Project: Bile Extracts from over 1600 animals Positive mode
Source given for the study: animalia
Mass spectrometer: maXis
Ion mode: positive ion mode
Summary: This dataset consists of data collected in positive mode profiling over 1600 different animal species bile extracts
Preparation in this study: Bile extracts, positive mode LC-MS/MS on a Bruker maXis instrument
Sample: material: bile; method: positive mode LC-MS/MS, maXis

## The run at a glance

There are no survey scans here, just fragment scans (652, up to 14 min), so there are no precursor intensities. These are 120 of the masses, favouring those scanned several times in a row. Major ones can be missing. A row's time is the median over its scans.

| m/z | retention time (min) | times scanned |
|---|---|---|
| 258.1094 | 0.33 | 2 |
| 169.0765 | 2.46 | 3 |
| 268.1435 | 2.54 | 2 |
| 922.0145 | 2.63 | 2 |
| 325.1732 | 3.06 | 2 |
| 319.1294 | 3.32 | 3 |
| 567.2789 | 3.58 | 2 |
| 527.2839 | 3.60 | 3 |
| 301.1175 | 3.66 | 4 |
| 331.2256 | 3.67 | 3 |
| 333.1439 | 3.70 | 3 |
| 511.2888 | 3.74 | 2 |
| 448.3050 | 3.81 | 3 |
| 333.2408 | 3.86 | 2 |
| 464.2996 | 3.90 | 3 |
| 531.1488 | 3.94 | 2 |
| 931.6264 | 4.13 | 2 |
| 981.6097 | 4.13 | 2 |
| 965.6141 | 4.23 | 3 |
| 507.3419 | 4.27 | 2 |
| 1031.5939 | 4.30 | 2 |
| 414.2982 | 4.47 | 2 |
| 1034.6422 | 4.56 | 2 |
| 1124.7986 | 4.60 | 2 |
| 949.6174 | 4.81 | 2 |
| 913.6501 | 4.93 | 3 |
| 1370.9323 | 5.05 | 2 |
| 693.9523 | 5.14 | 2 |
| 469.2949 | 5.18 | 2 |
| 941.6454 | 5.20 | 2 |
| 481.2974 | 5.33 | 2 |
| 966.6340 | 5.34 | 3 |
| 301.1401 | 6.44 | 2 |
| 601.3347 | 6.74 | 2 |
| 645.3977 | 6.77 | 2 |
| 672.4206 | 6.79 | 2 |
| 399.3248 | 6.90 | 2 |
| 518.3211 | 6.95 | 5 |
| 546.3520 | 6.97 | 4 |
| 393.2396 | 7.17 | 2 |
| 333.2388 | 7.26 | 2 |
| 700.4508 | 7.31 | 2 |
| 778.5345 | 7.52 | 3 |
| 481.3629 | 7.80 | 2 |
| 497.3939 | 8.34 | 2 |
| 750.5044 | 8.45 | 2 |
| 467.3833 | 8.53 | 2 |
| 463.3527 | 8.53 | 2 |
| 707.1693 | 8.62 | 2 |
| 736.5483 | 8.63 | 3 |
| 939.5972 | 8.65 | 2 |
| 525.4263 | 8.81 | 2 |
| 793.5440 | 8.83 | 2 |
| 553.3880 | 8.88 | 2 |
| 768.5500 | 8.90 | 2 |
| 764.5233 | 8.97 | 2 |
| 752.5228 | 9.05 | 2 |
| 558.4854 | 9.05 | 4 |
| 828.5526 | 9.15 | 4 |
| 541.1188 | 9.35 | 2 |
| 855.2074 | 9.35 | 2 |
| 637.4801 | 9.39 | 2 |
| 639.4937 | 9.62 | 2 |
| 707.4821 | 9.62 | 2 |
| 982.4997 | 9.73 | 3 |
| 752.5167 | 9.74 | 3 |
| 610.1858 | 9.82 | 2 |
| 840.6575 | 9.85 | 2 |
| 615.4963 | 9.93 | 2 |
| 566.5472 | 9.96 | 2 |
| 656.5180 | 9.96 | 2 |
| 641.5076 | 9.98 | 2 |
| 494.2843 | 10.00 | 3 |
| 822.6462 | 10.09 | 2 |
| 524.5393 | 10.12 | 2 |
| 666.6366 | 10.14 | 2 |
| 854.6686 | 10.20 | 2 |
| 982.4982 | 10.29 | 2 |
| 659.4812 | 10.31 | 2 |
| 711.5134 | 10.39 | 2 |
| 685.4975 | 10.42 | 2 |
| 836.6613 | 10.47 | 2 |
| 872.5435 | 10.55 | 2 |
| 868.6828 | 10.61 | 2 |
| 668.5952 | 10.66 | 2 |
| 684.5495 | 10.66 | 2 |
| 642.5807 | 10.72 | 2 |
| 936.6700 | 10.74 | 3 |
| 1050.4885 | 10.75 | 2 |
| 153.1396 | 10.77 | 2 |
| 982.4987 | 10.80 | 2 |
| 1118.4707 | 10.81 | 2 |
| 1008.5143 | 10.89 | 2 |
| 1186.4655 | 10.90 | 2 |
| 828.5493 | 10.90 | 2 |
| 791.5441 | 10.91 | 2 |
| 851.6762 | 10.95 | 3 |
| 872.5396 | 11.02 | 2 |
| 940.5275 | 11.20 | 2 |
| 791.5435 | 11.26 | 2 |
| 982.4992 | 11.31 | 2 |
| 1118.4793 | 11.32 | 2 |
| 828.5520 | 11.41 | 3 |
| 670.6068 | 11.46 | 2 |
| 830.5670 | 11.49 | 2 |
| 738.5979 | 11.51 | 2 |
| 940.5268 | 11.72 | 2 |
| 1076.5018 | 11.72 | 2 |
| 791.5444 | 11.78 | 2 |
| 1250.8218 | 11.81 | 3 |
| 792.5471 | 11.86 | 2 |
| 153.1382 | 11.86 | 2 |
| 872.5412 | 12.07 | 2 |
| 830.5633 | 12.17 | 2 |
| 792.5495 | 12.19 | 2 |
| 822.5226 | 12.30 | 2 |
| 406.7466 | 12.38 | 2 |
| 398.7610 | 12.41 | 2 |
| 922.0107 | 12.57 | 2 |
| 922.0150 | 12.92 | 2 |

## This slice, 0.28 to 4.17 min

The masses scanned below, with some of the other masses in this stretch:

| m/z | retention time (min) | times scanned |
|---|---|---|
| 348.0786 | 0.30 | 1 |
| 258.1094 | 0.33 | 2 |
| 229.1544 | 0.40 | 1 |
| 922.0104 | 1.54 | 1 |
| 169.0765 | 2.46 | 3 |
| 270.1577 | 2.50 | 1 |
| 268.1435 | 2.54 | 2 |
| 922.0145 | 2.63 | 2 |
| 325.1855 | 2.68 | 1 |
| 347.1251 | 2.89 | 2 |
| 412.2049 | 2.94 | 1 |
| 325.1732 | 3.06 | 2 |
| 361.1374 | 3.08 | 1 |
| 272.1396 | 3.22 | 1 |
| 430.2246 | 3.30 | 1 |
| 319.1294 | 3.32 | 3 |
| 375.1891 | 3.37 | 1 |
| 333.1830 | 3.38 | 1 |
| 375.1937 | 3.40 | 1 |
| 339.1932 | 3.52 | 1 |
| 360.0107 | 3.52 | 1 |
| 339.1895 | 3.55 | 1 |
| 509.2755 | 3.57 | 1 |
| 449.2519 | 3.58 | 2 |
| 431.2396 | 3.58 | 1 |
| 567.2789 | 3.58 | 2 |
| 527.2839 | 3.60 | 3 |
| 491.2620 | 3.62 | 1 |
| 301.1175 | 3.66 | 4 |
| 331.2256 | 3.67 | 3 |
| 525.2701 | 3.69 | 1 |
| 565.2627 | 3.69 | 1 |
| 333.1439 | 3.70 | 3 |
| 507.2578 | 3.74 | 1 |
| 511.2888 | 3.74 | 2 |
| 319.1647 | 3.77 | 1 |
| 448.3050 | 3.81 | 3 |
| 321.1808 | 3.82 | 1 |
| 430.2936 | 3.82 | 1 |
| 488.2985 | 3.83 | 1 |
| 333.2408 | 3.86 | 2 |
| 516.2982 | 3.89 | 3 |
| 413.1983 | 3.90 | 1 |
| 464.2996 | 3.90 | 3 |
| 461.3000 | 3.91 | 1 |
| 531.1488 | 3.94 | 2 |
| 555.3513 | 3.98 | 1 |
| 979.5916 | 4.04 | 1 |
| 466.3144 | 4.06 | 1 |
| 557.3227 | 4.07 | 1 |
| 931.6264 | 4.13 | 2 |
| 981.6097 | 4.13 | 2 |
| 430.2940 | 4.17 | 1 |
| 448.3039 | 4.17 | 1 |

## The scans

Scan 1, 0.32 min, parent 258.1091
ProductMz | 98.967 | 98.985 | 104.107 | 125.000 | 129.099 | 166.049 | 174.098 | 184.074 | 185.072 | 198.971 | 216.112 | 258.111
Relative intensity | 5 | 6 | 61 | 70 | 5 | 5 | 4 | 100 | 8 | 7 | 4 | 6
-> Ion formula C8H21NO6P+; adduct and structure open. Class: Glycerophospholipids.
Fragment ions:
98.985 = H4O4P+
104.107 = C5H14NO+
125.000 = C2H6O4P+
184.074 = C5H15NO4P+ loss of C3H6O2
258.111 = precursor

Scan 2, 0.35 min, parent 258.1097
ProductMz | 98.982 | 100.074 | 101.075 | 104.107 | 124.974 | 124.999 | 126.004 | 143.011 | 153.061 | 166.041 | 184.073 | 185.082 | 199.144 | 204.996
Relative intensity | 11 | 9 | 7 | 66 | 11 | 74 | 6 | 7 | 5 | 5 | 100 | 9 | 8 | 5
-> Ion formula C8H21NO6P+; adduct and structure open. Class: Glycerophospholipids.
Fragment ions:
104.107 = C5H14NO+
124.999 = C2H6O4P+
143.011 = C2H8O5P+
184.073 = C5H15NO4P+ loss of C3H6O2

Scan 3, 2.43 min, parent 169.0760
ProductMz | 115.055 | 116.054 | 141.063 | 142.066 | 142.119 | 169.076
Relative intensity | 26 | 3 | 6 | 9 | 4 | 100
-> C11H9N2+; most likely C11H8N2 as [M+H]+. No structure assigned.
Fragment ions:
115.055 = C9H7+ loss of C2H2N2
142.066 = C10H8N+ loss of HCN
169.076 = precursor
Ranked candidates for C11H8N2 [M+H]+:
0.13 Carboline, c1ccc2c(c1)[nH]c1ncccc12
0.04 5-Carboline, c1ccc2c(c1)[nH]c1ccncc12
0.83 not listed

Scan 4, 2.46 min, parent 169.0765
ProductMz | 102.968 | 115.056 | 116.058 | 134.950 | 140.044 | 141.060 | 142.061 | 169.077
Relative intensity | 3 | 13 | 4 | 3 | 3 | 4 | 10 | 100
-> Ion formula C11H9N2+; adduct and structure open. This scan alone may not settle the call.

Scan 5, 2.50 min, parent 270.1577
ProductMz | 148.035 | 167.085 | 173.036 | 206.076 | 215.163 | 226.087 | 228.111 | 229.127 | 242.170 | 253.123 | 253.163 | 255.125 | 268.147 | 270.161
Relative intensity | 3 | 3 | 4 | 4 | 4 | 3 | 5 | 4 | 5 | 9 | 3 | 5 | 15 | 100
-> Precursor loses C3H6 to 228.111. Formula: undetermined. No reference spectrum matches.

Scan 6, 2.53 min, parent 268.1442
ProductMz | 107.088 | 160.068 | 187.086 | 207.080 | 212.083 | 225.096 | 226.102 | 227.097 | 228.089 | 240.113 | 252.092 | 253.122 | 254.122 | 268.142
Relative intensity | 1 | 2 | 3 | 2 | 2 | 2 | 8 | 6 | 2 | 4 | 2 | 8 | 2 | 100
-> Tentative composition C16H18N3O+.

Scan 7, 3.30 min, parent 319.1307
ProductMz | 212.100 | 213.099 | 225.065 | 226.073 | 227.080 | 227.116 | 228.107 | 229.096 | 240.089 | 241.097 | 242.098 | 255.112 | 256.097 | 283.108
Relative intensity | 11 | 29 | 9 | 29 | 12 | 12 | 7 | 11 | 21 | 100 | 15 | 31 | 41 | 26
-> C16H19N2O5+; most likely C16H18N2O5 as [M+H]+. No structure assigned.
Fragment ions:
213.099 = C10H15NO4+•
225.065 = C13H9N2O2+
226.073 = C13H10N2O2+•
227.080 = C13H11N2O2+ loss of C3H8O3
227.116 = C14H15N2O+ loss of C2H4O4
229.096 = C13H13N2O2+ loss of C3H6O3
240.089 = C14H12N2O2+•
241.097 = C14H13N2O2+ loss of C2H6O3
255.112 = C15H15N2O2+ loss of CH2O2 + H2O
256.097 = C15H14NO3+ loss of CH5NO2
283.108 = C16H15N2O3+ loss of 2 H2O
Ranked candidates for C16H18N2O5 [M+H]+:
0.10 C=CC1=C(C)C(O)(C=C2NC(=O)C(CCC(=O)O)=C2C)NC1=O
0.08 C=CC1=C(C)C(=O)NC1(O)C=C1NC(=O)C(CCC(=O)O)=C1C
0.05 C=CC1=C(C)C(=O)NC1=CC1(O)NC(=O)C(CCC(=O)O)=C1C
0.77 not listed

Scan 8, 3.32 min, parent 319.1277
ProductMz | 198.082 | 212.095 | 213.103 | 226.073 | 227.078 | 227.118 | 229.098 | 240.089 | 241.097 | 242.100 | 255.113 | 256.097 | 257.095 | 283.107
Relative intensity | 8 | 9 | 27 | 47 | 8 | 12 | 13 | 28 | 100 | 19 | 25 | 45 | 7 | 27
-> C16H19N2O5+; most likely C16H18N2O5 as [M+H]+. No structure assigned.
Fragment ions:
213.103 = C13H13N2O+
226.073 = C13H10N2O2+•
227.118 = C14H15N2O+ loss of C2H4O4
229.098 = C13H13N2O2+ loss of C3H6O3
240.089 = C14H12N2O2+•
241.097 = C14H13N2O2+ loss of C2H6O3
255.113 = C15H15N2O2+ loss of CH2O2 + H2O
256.097 = C15H14NO3+ loss of CH5NO2
283.107 = C16H15N2O3+ loss of 2 H2O
Ranked candidates for C16H18N2O5 [M+H]+:
0.10 C=CC1=C(C)C(O)(C=C2NC(=O)C(CCC(=O)O)=C2C)NC1=O
0.08 C=CC1=C(C)C(=O)NC1(O)C=C1NC(=O)C(CCC(=O)O)=C1C
0.05 C=CC1=C(C)C(=O)NC1=CC1(O)NC(=O)C(CCC(=O)O)=C1C
0.77 not listed

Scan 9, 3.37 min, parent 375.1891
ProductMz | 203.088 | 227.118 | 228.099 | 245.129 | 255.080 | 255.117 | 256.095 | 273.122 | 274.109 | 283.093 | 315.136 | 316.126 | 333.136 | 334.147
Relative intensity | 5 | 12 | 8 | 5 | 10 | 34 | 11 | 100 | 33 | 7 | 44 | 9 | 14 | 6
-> Ion formula C20H27N2O5+; adduct and structure open.
Fragment ions:
227.118 = C14H15N2O+
245.129 = C14H17N2O2+
256.095 = C15H14NO3+
273.122 = C15H17N2O3+
274.109 = C15H16NO4+
315.136 = C17H19N2O4+ loss of C3H8O

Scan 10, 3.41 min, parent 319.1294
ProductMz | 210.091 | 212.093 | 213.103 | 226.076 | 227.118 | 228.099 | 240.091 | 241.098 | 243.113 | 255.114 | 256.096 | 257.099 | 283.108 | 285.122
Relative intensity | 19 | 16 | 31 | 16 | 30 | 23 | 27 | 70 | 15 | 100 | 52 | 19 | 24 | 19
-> C16H19N2O5+; most likely C16H18N2O5 as [M+H]+. No structure assigned.
Fragment ions:
210.091 = C14H12NO+
212.093 = C13H12N2O+•
213.103 = C13H13N2O+
227.118 = C14H15N2O+ loss of C2H4O4
228.099 = C11H16O5+•
240.091 = C14H12N2O2+•
241.098 = C14H13N2O2+ loss of C2H6O3
243.113 = C14H15N2O2+ loss of C2H4O3
255.114 = C15H15N2O2+ loss of CH2O2 + H2O
256.096 = C15H14NO3+ loss of CH5NO2
283.108 = C16H15N2O3+ loss of 2 H2O

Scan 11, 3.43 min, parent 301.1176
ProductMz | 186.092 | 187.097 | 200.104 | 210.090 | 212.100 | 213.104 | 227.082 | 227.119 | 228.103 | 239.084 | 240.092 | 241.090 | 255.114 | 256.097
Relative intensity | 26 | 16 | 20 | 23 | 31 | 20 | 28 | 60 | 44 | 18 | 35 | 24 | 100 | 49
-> C16H17N2O4+; most likely C16H16N2O4 as [M+H]+. No structure assigned.
Fragment ions:
186.092 = C12H12NO+
210.090 = C11H14O4+•
213.104 = C13H13N2O+ loss of C3H4O3
227.082 = C13H11N2O2+ loss of C3H6O2
227.119 = C14H15N2O+ loss of C2H2O3
228.103 = C14H14NO2+ loss of C2H3NO2
255.114 = C15H15N2O2+ loss of CH2O2
256.097 = C15H14NO3+ loss of CH3NO

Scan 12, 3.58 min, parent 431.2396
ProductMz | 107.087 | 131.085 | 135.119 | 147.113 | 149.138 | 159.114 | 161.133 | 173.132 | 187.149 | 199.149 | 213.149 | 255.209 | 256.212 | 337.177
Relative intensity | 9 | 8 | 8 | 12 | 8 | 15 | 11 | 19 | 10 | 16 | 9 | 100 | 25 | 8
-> Tentative composition C25H35O6+. This ion alone may not settle the call.
Fragment ions:
107.087 = C8H11+
131.085 = C10H11+
161.133 = C12H17+
173.132 = C13H17+
187.149 = C14H19+
199.149 = C15H19+
213.149 = C12H21O3+
255.209 = C19H27+

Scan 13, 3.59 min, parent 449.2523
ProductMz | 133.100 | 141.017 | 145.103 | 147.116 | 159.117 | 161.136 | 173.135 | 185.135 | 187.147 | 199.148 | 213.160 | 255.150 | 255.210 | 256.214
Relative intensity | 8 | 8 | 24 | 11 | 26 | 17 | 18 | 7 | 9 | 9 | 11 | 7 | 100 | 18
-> [M+H-H2O]+ of C25H38O8; a weak lead is Androsterone glucuronide, CC12CCC3C(CCC4CC(OC5OC(C(=O)O)C(O)C(O)C5O)CCC43C)C1CCC2=O or something close to it. Class: Steroids and steroid derivatives. This scan alone may not settle the call.
Fragment ions:
141.017 = C6H5O4+
147.116 = C11H15+
159.117 = C12H15+
187.147 = C14H19+
199.148 = C15H19+
255.210 = C19H27+

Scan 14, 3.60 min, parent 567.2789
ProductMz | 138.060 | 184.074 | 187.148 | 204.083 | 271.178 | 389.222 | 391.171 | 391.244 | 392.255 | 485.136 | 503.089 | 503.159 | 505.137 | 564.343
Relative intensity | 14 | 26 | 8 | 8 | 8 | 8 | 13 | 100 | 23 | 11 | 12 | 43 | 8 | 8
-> C27H44NaO11+; most likely C27H44O11 as [M+Na]+. No structure assigned. This scan alone may not settle the call.
Fragment ions:
187.148 = C14H19+
391.171 = C19H28NaO7+
391.244 = C21H36NaO5+

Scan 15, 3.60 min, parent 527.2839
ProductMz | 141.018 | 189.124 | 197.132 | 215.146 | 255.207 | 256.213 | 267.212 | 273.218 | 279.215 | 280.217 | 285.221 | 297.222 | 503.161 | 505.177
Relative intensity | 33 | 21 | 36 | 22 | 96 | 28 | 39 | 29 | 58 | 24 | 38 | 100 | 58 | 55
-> Tentative composition C27H43O10+. Much of the strong signal is not assigned to this ion.

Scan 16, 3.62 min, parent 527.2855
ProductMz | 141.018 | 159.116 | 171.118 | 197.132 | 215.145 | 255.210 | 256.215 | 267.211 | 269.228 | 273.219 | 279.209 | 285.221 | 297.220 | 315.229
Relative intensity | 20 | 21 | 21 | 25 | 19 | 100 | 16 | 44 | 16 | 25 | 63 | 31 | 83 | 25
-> C27H43O10+; most likely C27H42O10 as [M+H]+. No structure assigned. Class: Steroids and steroid derivatives.
Fragment ions:
141.018 = C6H5O4+
159.116 = C12H15+
171.118 = C13H15+
197.132 = C15H17+
255.210 = C19H27+
267.211 = C20H27+
269.228 = C20H29+
279.209 = C21H27+
285.221 = C20H29O+
297.220 = C21H29O+

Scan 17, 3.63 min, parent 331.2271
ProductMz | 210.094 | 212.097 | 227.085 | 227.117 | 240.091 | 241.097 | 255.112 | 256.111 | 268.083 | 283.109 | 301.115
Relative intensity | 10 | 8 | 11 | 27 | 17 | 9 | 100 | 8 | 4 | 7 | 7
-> Tentative composition C21H31O3+. This scan alone may not settle the call. Much of the strong signal is not assigned to this ion.

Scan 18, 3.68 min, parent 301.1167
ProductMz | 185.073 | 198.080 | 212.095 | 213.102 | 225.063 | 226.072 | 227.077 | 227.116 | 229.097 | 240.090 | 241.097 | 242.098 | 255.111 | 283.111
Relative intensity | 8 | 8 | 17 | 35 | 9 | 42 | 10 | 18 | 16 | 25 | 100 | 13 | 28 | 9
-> C16H17N2O4+; most likely C16H16N2O4 as [M+H]+. No structure assigned.
Fragment ions:
212.095 = C13H12N2O+•
213.102 = C13H13N2O+ loss of C3H4O3
226.072 = C13H10N2O2+•
227.116 = C14H15N2O+ loss of C2H2O3
229.097 = C13H13N2O2+ loss of C3H4O2
240.090 = C14H12N2O2+•
241.097 = C14H13N2O2+ loss of C2H4O2
255.111 = C15H15N2O2+ loss of CH2O2

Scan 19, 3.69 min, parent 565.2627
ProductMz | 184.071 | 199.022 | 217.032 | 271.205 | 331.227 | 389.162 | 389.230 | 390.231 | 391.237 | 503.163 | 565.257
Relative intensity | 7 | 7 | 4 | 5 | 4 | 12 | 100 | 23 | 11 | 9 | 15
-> C27H42NaO11+; most likely C27H42O11 as [M+Na]+. No structure assigned. Class: Steroids and steroid derivatives.
Fragment ions:
217.032 = C6H10NaO7+
331.227 = C21H31O3+
389.230 = C21H34NaO5+
565.257 = precursor
Ranked candidates for C27H42O11 [M+Na]+:
0.21 Cortolone-3-glucuronide, CC12CC(OC3OC(C(=O)O)C(O)C(O)C3O)CCC1CCC1C2C(=O)CC2(C)C1CCC2(O)C(O)CO
0.11 CC12CCC(O)CC1CCC1C2C(O)CC2(C)C1CCC2(O)C(=O)COC1OC(C(=O)O)C(O)C(O)C1O
0.08 CC12CCC(OC3OC(C(=O)O)C(O)C(O)C3O)CC1CCC1C2C(O)CC2(C)C1CCC2(O)C(=O)CO
0.05 CC12CC(=O)C(OC3OC(C(=O)O)C(O)C(O)C3O)CC1CCC1C2C(O)CC2(C)C1CCC2(O)CCO
0.55 not listed

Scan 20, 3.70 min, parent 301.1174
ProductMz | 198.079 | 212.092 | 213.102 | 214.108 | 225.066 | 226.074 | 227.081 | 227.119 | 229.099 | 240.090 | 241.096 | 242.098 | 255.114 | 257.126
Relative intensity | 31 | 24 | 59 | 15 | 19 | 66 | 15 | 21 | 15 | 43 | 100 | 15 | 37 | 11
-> C16H17N2O4+; most likely C16H16N2O4 as [M+H]+. No structure assigned.
Fragment ions:
198.079 = C12H10N2O+•
212.092 = C10H14NO4+ loss of C6H3N
213.102 = C13H13N2O+ loss of C3H4O3
225.066 = C13H9N2O2+ loss of C3H8O2
226.074 = C13H10N2O2+•
227.081 = C13H11N2O2+ loss of C3H6O2
227.119 = C14H15N2O+ loss of C2H2O3
240.090 = C14H12N2O2+•
241.096 = C14H13N2O2+ loss of C2H4O2
255.114 = C15H15N2O2+ loss of CH2O2

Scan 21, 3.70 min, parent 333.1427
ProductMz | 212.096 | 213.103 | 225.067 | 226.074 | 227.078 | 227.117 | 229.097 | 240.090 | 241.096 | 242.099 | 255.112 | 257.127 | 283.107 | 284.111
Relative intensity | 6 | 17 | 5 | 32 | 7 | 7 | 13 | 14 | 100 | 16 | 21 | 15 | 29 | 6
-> C17H21N2O5+; most likely C17H20N2O5 as [M+H]+. No structure assigned.
Fragment ions:
213.103 = C13H13N2O+
226.074 = C13H10N2O2+•
227.117 = C14H15N2O+
229.097 = C13H13N2O2+
240.090 = C14H12N2O2+•
241.096 = C14H13N2O2+ loss of C3H8O3
255.112 = C15H15N2O2+ loss of C2H6O3
257.127 = C15H17N2O2+ loss of C2H4O3
283.107 = C16H15N2O3+

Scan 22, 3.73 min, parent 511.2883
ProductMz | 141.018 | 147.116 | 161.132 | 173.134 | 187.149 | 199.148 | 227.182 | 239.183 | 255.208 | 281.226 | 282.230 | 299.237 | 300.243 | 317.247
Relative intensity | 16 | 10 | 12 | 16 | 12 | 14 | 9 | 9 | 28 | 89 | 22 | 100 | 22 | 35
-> C27H43O9+; most likely C27H42O9 as [M+H]+. No structure assigned.
Fragment ions:
141.018 = C6H5O4+
147.116 = C11H15+
161.132 = C12H17+
173.134 = C13H17+
187.149 = C14H19+
199.148 = C15H19+
281.226 = C21H29+
299.237 = C21H31O+
300.243 = C21H32O+•
317.247 = C21H33O2+

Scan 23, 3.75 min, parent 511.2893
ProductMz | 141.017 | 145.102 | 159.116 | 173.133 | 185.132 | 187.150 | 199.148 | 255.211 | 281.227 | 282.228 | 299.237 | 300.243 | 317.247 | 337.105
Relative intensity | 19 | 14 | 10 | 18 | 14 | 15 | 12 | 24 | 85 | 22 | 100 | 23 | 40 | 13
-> C27H43O9+; most likely C27H42O9 as [M+H]+. No structure assigned. Class: Steroids and steroid derivatives.
Fragment ions:
145.102 = C11H13+
159.116 = C12H15+
173.133 = C13H17+
185.132 = C14H17+
199.148 = C15H19+
255.211 = C19H27+
281.227 = C21H29+
299.237 = C21H31O+
317.247 = C21H33O2+

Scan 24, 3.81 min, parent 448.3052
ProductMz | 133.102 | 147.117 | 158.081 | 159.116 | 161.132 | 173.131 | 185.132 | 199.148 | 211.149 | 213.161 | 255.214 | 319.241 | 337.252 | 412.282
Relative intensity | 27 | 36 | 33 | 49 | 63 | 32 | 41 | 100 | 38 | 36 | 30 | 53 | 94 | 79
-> Ion formula C26H42NO5+; adduct and structure open. Class: Steroids and steroid derivatives.
Fragment ions:
133.102 = C10H13+
147.117 = C11H15+
158.081 = C7H12NO3+
159.116 = C12H15+
161.132 = C12H17+
173.131 = C13H17+
185.132 = C14H17+
199.148 = C15H19+
211.149 = C16H19+
319.241 = C24H31+
337.252 = C24H33O+
412.282 = C26H38NO3+ loss of 2 H2O

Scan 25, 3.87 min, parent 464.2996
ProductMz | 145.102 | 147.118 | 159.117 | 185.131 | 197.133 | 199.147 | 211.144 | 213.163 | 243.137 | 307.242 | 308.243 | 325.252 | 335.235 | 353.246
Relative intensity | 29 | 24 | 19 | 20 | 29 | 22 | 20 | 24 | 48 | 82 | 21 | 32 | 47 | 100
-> Ion formula C26H42NO6+; adduct and structure open. Class: Steroids and steroid derivatives.
Fragment ions:
145.102 = C11H13+
159.117 = C12H15+
197.133 = C15H17+
213.163 = C16H21+
243.137 = C16H19O2+
307.242 = C23H31+
325.252 = C23H33O+
335.235 = C24H31O+
353.246 = C24H33O2+

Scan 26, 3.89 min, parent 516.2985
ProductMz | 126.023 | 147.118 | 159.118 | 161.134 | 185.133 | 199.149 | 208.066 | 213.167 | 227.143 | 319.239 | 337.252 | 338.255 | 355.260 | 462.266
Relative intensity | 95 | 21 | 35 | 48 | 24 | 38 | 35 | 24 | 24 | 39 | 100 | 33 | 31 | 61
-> Ion formula C26H46NO7S+; adduct and structure open. Class: Steroids and steroid derivatives.
Fragment ions:
147.118 = C11H15+
159.118 = C12H15+
185.133 = C14H17+
199.149 = C15H19+
213.167 = C13H25S+
227.143 = C16H19O+
337.252 = C24H33O+
462.266 = C26H40NO4S+ loss of 3 H2O

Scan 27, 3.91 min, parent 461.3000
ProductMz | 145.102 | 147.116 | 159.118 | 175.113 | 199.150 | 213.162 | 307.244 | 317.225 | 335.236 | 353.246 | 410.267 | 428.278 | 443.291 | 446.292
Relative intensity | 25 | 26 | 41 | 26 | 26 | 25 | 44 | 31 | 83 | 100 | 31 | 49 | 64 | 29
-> Tentative composition C26H41N2O5+.
Fragment ions:
145.102 = C11H13+
147.116 = C11H15+
159.118 = C12H15+
307.244 = C23H31+
317.225 = C24H29+
335.236 = C24H31O+
443.291 = C26H39N2O4+ loss of H2O
Ranked candidates for C26H40N2O5 [M+H]+:
0.21 CON=C(C)C1C(C(C)[N+](=O)[O-])CC2C3CC=C4CC(OC(C)=O)CCC4(C)C3CCC21C
0.79 not listed

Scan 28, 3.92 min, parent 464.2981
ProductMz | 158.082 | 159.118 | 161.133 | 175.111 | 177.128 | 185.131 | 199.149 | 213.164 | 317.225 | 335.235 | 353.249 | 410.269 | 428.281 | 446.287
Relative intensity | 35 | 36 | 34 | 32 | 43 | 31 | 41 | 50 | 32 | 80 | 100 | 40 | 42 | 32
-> C26H42NO6+; most likely C26H41NO6 as [M+H]+. No structure assigned. Class: Steroids and steroid derivatives.
Fragment ions:
158.082 = C7H12NO3+
159.118 = C12H15+
161.133 = C12H17+
175.111 = C12H15O+
177.128 = C12H17O+
199.149 = C15H19+
213.164 = C16H21+
317.225 = C24H29+
335.235 = C24H31O+
353.249 = C24H33O2+
410.269 = C26H36NO3+ loss of 3 H2O
428.281 = C26H38NO4+ loss of 2 H2O
446.287 = C26H40NO5+ loss of H2O

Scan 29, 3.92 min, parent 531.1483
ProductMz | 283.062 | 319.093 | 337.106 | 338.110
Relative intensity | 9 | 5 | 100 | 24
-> Tentative composition C26H27O12+.
Fragment ions:
337.106 = C20H17O5+

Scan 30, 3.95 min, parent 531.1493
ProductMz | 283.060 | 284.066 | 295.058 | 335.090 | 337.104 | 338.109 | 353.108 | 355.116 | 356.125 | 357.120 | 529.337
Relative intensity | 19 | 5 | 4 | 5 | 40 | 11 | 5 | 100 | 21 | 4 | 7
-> Ion formula C26H27O12+; adduct and structure open.
Fragment ions:
283.060 = C16H11O5+
295.058 = C17H11O5+
335.090 = C20H15O5+
355.116 = C20H19O6+
356.125 = C20H20O6+•

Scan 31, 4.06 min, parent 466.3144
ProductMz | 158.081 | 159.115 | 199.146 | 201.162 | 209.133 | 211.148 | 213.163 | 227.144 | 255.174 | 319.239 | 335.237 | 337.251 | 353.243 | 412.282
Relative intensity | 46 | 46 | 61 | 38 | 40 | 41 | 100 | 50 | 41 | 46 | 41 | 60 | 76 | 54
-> glycocholic acid, CC(CCC(=O)NCC(=O)O)C1CCC2C3C(O)CC4CC(O)CCC4(C)C3CC(O)C12C or a close isomer (C26H43NO6, [M+H]+).
Fragment ions:
158.081 = C7H12NO3+
209.133 = C16H17+
211.148 = C16H19+
213.163 = C16H21+
227.144 = C16H19O+
255.174 = C18H23O+
335.237 = C24H31O+
337.251 = C24H33O+
Ranked candidates for C26H43NO6 [M+H]+:
0.15 glycocholic acid, CC(CCC(=O)NCC(=O)O)C1CCC2C3C(O)CC4CC(O)CCC4(C)C3CC(O)C12C
0.09 CC(CCC(=O)NCC(=O)O)C1CCC2C3(O)CCC4CC(O)CCC4(C)C3CC(O)C12C
0.06 CC(CCC(=O)NCC(=O)O)C1CCC2C3CC(O)C4CC(O)CCC4(C)C3CC(O)C12C
0.04 CC(CCC(=O)O)C1CCC2C3C(O)CC4CC(O)CC(C(=O)CN)C4(C)C3CC(O)C12C
0.66 not listed

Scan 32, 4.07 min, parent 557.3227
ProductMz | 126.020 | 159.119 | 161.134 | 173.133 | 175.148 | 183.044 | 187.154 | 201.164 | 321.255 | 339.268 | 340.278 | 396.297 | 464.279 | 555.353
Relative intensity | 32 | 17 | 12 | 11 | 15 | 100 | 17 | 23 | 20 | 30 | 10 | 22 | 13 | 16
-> C28H49N2O7S+; most likely C28H48N2O7S as [M+H]+. No structure assigned. Class: Steroids and steroid derivatives.
Fragment ions:
173.133 = C13H17+
175.148 = C13H19+
201.164 = C15H21+
339.268 = C24H35O+
396.297 = C19H42NO7+
Ranked candidates for C28H48N2O7S [M+H]+:
0.19 CC(CCC(=O)NCC(=O)NCCS(=O)(=O)O)C1CCC2C3C(O)CC4CC(O)CCC4(C)C3CCC12C (in silico)
0.03 CC(CCC(=O)NCC(=O)NCCS(=O)(=O)O)C1CCC2C3CC(O)C4CC(O)CCC4(C)C3CCC12C (in silico)
0.78 not listed

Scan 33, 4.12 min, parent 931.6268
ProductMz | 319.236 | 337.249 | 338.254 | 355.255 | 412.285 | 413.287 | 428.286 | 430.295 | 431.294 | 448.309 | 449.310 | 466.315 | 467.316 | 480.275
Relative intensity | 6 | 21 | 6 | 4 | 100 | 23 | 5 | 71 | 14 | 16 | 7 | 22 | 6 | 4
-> Ion formula C52H87N2O12+; adduct and structure open. Class: Steroids and steroid derivatives.
Fragment ions:
319.236 = C19H31N2O2+
337.249 = C19H33N2O3+
412.285 = C26H38NO3+
428.286 = C19H42NO9+
430.295 = C26H40NO4+
431.294 = C30H39O2+
466.315 = C26H44NO6+
480.275 = C29H38NO5+

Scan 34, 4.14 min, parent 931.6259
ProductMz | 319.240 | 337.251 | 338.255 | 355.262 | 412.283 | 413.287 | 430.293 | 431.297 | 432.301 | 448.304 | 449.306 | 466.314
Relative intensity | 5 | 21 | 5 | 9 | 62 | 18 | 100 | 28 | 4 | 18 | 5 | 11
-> Ion formula C52H87N2O12+; adduct and structure open. Class: Steroids and steroid derivatives.
Fragment ions:
337.251 = C24H33O+
412.283 = C26H38NO3+
430.293 = C26H40NO4+
448.304 = C26H42NO5+
466.314 = C26H44NO6+

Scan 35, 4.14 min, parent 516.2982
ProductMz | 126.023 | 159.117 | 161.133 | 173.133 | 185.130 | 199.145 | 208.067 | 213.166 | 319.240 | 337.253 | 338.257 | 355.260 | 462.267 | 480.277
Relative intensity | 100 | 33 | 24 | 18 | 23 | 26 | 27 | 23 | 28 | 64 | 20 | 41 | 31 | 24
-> C26H46NO7S+; most likely C26H45NO7S as [M+H]+. No structure assigned. Class: Steroids and steroid derivatives.
Fragment ions:
126.023 = C2H8NO3S+
159.117 = C12H15+
161.133 = C12H17+
173.133 = C13H17+
213.166 = C13H25S+
319.240 = C24H31+
337.253 = C24H33O+
462.267 = C26H40NO4S+ loss of 3 H2O
480.277 = C26H42NO5S+ loss of 2 H2O

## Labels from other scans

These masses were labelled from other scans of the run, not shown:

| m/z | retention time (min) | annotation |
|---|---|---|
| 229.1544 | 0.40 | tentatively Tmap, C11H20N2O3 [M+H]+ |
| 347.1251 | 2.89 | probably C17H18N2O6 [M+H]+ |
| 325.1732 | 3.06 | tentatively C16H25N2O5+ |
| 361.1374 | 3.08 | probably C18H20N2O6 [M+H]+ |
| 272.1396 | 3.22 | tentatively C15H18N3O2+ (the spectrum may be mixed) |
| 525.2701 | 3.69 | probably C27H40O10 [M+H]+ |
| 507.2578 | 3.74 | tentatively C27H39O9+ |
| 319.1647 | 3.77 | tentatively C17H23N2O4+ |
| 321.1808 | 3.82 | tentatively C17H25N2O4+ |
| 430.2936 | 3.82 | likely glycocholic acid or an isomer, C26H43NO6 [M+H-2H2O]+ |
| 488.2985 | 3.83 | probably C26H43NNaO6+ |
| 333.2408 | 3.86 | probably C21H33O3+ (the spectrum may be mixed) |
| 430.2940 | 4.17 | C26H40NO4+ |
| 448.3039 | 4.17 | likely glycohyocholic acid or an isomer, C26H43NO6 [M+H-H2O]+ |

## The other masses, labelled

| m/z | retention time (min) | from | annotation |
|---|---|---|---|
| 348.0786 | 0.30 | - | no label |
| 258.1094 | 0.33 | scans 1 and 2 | C8H21NO6P+ |
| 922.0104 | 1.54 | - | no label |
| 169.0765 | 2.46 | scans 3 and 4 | probably C11H8N2 [M+H]+ |
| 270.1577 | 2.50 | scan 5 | no label |
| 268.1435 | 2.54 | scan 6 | tentatively C16H18N3O+ |
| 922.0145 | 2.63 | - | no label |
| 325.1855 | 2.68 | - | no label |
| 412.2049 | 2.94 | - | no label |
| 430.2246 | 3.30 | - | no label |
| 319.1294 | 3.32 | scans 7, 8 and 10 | probably C16H18N2O5 [M+H]+ |
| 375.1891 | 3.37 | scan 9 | C20H27N2O5+ |
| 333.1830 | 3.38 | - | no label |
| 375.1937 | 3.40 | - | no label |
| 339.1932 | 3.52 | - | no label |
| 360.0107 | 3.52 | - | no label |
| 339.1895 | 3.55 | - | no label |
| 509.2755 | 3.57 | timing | probably [M+H-H2O]+ of the molecule that gives 527.2839 (C27H42O10) |
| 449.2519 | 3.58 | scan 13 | tentatively Androsterone glucuronide or an isomer, C25H38O8 [M+H-H2O]+ |
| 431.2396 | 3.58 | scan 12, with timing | probably [M+H-2H2O]+ of the molecule that gives 449.2519 (tentatively Androsterone glucuronide or an isomer) |
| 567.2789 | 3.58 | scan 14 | probably C27H44O11 [M+Na]+ |
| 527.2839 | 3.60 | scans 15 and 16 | probably C27H42O10 [M+H]+ |
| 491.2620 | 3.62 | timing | probably [M+H-2H2O]+ of the molecule that gives 527.2839 (C27H42O10) |
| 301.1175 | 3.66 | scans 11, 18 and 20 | probably C16H16N2O4 [M+H]+ |
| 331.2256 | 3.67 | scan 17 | tentatively C21H31O3+ (the spectrum may be mixed) |
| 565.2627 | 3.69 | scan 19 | probably C27H42O11 [M+Na]+ |
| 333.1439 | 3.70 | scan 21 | probably C17H20N2O5 [M+H]+ |
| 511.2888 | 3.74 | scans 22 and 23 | probably C27H42O9 [M+H]+ |
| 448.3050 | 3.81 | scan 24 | C26H42NO5+ |
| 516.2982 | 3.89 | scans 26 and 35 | probably C26H45NO7S [M+H]+ |
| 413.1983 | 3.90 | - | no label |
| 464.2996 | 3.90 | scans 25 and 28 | probably C26H41NO6 [M+H]+ |
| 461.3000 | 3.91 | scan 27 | tentatively C26H41N2O5+ |
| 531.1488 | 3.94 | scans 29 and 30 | tentatively C26H27O12+ |
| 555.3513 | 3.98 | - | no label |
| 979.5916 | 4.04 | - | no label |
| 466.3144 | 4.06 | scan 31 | glycocholic acid or an isomer, C26H43NO6 [M+H]+ |
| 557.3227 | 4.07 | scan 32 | probably C28H48N2O7S [M+H]+ |
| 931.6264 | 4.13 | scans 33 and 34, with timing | probably [2M+H]+ of the molecule that gives 448.3039 (likely glycohyocholic acid or an isomer) |
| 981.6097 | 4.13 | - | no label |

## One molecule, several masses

- At 3.58 min, 2 masses probably come from one molecule, tentatively Androsterone glucuronide or an isomer (C25H38O8): 449.2519 [M+H-H2O]+ and 431.2396 [M+H-2H2O]+.
- At 3.60 min, 3 masses probably come from one molecule, C27H42O10: 527.2839 [M+H]+, 509.2755 [M+H-H2O]+ and 491.2620 [M+H-2H2O]+.
- At 4.17 min, 2 masses probably come from one molecule, likely glycohyocholic acid or an isomer (C26H43NO6): 448.3039 [M+H-H2O]+ and 931.6264 [2M+H]+.